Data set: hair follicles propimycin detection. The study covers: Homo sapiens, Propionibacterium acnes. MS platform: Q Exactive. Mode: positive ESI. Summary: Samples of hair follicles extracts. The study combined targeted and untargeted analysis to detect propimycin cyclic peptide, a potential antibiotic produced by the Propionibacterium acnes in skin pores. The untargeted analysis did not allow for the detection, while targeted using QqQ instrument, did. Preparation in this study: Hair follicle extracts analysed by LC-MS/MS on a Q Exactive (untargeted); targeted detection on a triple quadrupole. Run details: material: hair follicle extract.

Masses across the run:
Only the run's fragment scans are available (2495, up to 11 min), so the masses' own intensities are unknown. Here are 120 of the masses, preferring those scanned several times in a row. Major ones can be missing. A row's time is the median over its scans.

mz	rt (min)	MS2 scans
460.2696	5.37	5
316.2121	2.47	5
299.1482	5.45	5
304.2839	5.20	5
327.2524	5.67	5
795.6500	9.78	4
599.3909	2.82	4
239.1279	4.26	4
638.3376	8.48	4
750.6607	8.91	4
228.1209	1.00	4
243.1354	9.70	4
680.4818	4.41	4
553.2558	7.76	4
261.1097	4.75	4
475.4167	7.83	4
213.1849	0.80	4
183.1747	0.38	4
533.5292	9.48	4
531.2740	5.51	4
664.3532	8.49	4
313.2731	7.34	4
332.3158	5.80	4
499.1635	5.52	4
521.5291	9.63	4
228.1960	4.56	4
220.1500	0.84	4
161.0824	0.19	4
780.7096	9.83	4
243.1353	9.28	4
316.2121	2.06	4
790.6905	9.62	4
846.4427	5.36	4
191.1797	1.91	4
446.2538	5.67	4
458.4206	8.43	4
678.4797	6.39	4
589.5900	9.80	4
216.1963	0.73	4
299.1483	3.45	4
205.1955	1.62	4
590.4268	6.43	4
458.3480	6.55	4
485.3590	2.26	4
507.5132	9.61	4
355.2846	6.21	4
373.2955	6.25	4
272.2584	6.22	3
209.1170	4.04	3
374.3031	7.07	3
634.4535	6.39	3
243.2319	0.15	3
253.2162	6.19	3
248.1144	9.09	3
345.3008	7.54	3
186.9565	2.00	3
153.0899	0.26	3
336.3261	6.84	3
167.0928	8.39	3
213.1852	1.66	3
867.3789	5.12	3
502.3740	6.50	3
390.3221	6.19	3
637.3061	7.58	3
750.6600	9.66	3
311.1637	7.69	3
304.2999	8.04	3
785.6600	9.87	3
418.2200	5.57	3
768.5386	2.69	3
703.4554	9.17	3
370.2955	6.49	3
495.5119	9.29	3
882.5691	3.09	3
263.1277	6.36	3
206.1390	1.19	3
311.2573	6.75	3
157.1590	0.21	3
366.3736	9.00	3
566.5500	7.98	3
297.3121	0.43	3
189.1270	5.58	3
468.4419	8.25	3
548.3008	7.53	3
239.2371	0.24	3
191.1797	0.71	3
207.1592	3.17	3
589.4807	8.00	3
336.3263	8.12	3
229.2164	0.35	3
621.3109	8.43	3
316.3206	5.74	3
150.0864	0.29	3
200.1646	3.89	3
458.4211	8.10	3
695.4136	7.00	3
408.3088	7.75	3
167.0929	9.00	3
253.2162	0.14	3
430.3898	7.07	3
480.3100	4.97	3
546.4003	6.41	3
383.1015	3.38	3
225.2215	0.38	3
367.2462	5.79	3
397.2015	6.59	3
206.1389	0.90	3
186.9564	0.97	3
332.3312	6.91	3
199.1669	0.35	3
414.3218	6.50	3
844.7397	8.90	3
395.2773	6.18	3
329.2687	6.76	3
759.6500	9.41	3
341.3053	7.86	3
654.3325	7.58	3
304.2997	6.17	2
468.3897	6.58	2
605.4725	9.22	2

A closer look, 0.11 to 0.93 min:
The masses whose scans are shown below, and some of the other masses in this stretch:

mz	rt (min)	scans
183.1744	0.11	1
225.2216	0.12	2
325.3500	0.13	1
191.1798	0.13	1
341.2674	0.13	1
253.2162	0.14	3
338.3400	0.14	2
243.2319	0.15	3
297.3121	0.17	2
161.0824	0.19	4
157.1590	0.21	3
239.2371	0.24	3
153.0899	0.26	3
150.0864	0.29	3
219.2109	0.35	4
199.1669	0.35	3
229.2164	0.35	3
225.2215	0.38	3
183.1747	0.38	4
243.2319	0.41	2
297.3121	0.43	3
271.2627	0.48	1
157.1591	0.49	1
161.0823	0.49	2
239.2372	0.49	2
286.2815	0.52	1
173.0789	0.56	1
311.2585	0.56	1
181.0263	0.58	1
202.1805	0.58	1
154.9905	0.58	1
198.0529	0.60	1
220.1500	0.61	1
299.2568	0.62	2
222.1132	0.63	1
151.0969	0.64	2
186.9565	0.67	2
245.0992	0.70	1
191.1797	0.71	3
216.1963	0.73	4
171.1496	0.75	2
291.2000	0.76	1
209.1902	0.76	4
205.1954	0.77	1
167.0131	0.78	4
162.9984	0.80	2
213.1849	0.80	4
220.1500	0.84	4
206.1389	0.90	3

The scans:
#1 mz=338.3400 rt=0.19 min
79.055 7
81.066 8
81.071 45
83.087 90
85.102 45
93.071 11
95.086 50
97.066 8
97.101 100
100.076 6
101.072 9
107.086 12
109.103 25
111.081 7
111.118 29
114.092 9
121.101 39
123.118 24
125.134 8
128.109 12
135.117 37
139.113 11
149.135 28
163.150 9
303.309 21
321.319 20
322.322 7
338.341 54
The ion is C22H44NO+. A better scan would help confirm this.
Peak assignments:
- m/z 79.055 C6H7+
- m/z 81.071 C6H9+
- m/z 83.087 C6H11+
- m/z 85.102 C6H13+
- m/z 93.071 C7H9+
- m/z 95.086 C7H11+
- m/z 97.101 C7H13+
- m/z 100.076 C5H10NO+
- m/z 107.086 C8H11+
- m/z 111.081 C7H11O+
- m/z 338.341 C22H44NO+ precursor

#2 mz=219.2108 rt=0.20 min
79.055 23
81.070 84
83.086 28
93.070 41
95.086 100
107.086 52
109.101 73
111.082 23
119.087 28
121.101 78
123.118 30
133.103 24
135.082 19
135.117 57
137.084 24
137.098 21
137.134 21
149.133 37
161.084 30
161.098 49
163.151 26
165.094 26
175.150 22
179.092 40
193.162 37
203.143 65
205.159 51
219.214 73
The ion is C16H27+.

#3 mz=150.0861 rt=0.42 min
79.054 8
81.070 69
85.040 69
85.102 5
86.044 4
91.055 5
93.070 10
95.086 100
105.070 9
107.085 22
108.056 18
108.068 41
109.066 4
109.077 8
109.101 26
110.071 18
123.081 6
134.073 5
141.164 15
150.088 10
Formula: undetermined. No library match.

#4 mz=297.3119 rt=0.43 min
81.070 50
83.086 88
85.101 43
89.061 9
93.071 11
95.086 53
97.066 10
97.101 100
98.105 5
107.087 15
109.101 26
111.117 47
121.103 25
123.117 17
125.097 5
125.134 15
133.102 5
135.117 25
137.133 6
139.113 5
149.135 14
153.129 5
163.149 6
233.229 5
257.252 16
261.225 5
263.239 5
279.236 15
By mass alone: 97.101 C7H13+, 97.066 C6H9O+, 95.086 C7H11+, 89.061 C4H9O2+, 85.101 C6H13+, 83.086 C6H11+, 81.070 C6H9+. Formula: undetermined. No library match.

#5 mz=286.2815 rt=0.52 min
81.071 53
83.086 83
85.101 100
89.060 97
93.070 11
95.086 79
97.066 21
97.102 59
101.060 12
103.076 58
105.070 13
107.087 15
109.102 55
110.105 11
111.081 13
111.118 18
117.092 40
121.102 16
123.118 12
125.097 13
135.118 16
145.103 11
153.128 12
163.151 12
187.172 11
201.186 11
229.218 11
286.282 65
By mass alone: 85.101 C6H13+, 83.086 C6H11+. Formula: undetermined. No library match.

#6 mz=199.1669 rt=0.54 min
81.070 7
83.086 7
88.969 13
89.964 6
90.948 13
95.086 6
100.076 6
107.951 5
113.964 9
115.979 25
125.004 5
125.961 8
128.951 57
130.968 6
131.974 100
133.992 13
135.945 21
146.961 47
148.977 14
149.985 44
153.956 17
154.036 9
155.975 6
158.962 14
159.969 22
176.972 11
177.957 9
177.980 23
Formula: undetermined. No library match.

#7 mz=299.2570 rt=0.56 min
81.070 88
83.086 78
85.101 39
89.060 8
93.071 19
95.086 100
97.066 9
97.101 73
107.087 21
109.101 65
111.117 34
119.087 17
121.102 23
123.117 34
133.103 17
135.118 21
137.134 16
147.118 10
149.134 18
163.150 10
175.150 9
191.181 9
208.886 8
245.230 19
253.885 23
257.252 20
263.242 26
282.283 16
Ion formula probably C18H35O3+.
Peak assignments:
- m/z 81.070 C6H9+
- m/z 83.086 C6H11+
- m/z 85.101 C6H13+
- m/z 93.071 C7H9+
- m/z 95.086 C7H11+
- m/z 97.066 C6H9O+
- m/z 97.101 C7H13+
- m/z 109.101 C8H13+
- m/z 111.117 C8H15+

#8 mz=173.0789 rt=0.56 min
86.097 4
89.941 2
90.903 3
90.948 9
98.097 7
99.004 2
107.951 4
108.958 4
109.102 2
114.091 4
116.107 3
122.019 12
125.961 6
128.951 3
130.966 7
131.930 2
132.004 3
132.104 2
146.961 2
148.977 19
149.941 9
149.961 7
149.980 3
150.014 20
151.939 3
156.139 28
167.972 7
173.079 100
Formula: undetermined. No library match.

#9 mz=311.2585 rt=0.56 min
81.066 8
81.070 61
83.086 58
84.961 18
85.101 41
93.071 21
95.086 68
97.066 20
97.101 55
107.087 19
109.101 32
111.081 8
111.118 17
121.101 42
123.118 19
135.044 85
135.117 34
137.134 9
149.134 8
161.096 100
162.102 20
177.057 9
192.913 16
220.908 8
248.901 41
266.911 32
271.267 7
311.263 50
Probably MG 16:1, C19H36O4, as [M+H-H2O]+.
Peak assignments:
- m/z 81.070 C6H9+
- m/z 83.086 C6H11+
- m/z 85.101 C6H13+
- m/z 93.071 C7H9+
- m/z 95.086 C7H11+
- m/z 97.066 C6H9O+
- m/z 97.101 C7H13+
- m/z 107.087 C8H11+
- m/z 109.101 C8H13+
- m/z 111.081 C7H11O+
- m/z 161.096 C11H13O+

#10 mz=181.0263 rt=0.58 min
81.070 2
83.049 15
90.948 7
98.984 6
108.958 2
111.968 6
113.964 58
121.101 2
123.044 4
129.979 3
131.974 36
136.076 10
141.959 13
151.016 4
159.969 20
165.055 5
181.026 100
Ion formula probably C5H10O5P+. The call may need more than this one scan. Much of the strong signal is not assigned to this ion.

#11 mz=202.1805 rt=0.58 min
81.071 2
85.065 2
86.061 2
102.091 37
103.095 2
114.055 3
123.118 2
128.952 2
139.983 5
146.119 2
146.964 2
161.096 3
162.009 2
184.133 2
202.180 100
Ion C11H24NO2+, likely [M+H]+ of C11H23NO2; structure open. A better scan would help confirm this.
Peak assignments:
- m/z 81.071 C6H9+
- m/z 85.065 C5H9O+
- m/z 86.061 C4H8NO+
- m/z 102.091 C5H12NO+
- m/z 202.180 C11H24NO2+ precursor

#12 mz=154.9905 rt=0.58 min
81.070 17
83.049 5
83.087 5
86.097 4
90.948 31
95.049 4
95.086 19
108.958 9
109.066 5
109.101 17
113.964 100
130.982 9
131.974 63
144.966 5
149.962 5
Reads as iron adduct ion (FeC4H7N2O+).

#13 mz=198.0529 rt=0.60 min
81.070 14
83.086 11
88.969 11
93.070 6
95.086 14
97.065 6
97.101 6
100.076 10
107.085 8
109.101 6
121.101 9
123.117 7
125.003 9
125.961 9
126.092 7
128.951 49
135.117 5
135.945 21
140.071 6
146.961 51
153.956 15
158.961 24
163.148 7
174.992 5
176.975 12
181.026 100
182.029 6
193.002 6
Neutral losses: NH3 to 181.026, H3PO4 to 100.076. Formula: undetermined. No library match.

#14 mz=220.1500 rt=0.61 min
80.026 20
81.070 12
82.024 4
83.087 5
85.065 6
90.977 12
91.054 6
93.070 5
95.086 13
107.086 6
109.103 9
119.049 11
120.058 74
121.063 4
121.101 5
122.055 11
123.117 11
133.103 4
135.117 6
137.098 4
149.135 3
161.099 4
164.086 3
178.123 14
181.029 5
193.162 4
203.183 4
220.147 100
By mass alone: 85.065 C5H9O+. Formula: undetermined. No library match.

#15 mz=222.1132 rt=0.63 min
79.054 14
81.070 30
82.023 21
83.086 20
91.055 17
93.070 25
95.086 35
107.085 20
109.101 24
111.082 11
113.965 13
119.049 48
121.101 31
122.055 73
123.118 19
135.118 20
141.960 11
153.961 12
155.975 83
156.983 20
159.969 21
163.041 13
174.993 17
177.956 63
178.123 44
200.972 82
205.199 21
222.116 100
Neutral losses: CO2 to 178.123, C5H7NO3 to 93.070. By mass alone: 109.101 C8H13+, 107.085 C8H11+, 95.086 C7H11+, 93.070 C7H9+, 83.086 C6H11+, 81.070 C6H9+, 79.054 C6H7+. Formula: undetermined. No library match.

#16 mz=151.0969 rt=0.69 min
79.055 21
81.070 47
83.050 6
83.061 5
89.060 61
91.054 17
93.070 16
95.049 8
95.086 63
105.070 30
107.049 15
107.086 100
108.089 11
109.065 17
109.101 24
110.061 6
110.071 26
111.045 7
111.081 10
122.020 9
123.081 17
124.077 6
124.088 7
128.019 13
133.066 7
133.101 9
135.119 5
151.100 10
Ion formula probably C6H15O4+. Much of the strong signal is not assigned to this ion.

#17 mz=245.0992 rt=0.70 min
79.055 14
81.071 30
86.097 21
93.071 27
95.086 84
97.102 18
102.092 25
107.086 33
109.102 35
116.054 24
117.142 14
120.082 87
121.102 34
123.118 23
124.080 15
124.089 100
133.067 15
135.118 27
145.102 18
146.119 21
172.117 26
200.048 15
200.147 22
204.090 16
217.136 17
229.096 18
By mass alone: 145.102 C11H13+, 107.086 C8H11+, 95.086 C7H11+, 93.071 C7H9+, 81.071 C6H9+. Formula: undetermined. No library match.

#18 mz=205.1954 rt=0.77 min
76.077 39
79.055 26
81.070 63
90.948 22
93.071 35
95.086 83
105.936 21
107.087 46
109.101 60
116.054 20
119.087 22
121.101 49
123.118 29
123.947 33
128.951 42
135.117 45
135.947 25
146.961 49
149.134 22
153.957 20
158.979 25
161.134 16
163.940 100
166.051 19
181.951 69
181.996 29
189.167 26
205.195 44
The ion is C15H25+. Much of the strong signal is not assigned to this ion.

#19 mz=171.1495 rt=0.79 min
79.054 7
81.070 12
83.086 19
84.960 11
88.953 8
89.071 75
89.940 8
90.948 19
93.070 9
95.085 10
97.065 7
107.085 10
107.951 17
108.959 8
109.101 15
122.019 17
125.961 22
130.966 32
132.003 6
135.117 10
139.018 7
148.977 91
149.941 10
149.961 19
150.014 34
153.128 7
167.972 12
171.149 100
Ion formula probably C9H19N2O+. Much of the strong signal is not assigned to this ion.

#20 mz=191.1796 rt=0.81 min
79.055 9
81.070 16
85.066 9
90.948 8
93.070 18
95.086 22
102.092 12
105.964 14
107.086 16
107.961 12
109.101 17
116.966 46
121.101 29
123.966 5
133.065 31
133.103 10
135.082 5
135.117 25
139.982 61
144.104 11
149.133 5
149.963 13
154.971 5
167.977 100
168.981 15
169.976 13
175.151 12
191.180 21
The ion is C14H23+. This ion alone may not settle the call. Much of the strong signal is not assigned to this ion.

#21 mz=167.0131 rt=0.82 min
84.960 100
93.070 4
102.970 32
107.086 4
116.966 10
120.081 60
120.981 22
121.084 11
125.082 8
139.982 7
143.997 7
Likely inorganic or metal-containing ion. A better scan would help confirm this.

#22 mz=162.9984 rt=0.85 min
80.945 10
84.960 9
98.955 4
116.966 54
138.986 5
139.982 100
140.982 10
Likely inorganic or metal-containing ion.

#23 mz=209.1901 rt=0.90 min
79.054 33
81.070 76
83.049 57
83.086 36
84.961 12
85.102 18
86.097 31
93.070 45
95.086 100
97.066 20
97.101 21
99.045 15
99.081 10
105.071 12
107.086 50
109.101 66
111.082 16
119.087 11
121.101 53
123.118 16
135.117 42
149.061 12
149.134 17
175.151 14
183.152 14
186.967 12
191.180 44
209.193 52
Neutral losses: H2O to 191.180. By mass alone: 109.101 C8H13+, 107.086 C8H11+, 99.081 C6H11O+, 97.101 C7H13+, 97.066 C6H9O+, 95.086 C7H11+, 93.070 C7H9+, 83.086 C6H11+, 83.049 C5H7O+, 81.070 C6H9+, 79.054 C6H7+. Formula: undetermined. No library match.

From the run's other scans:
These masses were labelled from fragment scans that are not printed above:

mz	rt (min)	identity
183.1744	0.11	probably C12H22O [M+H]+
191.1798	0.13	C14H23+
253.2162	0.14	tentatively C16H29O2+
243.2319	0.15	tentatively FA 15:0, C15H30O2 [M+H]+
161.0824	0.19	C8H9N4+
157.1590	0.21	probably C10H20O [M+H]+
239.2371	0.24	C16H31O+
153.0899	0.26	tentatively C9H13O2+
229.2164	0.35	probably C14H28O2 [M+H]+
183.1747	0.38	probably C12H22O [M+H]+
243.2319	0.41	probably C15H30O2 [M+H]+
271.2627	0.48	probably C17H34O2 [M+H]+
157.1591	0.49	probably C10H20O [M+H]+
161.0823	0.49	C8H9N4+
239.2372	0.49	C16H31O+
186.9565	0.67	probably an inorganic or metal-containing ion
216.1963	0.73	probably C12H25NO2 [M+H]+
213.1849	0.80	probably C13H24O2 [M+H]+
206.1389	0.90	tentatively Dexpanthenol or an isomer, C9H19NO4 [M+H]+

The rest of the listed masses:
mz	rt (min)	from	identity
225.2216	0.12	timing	probably [M+H-H2O]+ of the molecule that gives 243.2319 (tentatively FA 15:0)
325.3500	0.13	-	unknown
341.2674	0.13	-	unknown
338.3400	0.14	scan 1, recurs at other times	probably C22H44NO+ (perhaps background, or a peak's tail)
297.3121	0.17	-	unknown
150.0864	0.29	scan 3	unknown
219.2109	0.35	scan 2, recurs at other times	probably C16H27+ (perhaps background, or a peak's tail)
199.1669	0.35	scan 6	unknown
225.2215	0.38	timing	probably [M+H-H2O]+ of the molecule that gives 243.2319 (C15H30O2)
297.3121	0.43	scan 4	unknown
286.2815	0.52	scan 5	unknown
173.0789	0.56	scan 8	unknown
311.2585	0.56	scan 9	likely MG 16:1, C19H36O4 [M+H-H2O]+
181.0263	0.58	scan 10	tentatively C5H10O5P+ (the spectrum may be mixed)
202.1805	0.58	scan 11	probably C11H23NO2 [M+H]+
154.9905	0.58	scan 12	probably an iron adduct ion
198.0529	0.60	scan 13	unknown
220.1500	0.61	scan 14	unknown
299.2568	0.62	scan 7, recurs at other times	tentatively C18H35O3+ (perhaps background, or a peak's tail)
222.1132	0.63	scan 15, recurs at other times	unknown (perhaps background, or a peak's tail)
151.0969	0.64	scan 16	tentatively C6H15O4+ (the spectrum may be mixed)
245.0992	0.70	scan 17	unknown
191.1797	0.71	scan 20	probably C14H23+ (the spectrum may be mixed)
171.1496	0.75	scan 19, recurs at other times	tentatively C9H19N2O+ (the spectrum may be mixed) (perhaps background, or a peak's tail)
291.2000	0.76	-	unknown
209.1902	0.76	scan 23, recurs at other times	unknown (perhaps background, or a peak's tail)
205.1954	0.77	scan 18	probably C15H25+ (the spectrum may be mixed)
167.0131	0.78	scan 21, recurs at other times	probably an inorganic or metal-containing ion (perhaps background, or a peak's tail)
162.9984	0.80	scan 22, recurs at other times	probably an inorganic or metal-containing ion (perhaps background, or a peak's tail)
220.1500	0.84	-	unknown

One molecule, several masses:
- At 0.15 min, 2 masses probably come from one molecule, tentatively FA 15:0 (C15H30O2): 243.2319 [M+H]+ and 225.2216 [M+H-H2O]+.
- At 0.41 min, 2 masses probably come from one molecule, C15H30O2: 243.2319 [M+H]+ and 225.2215 [M+H-H2O]+.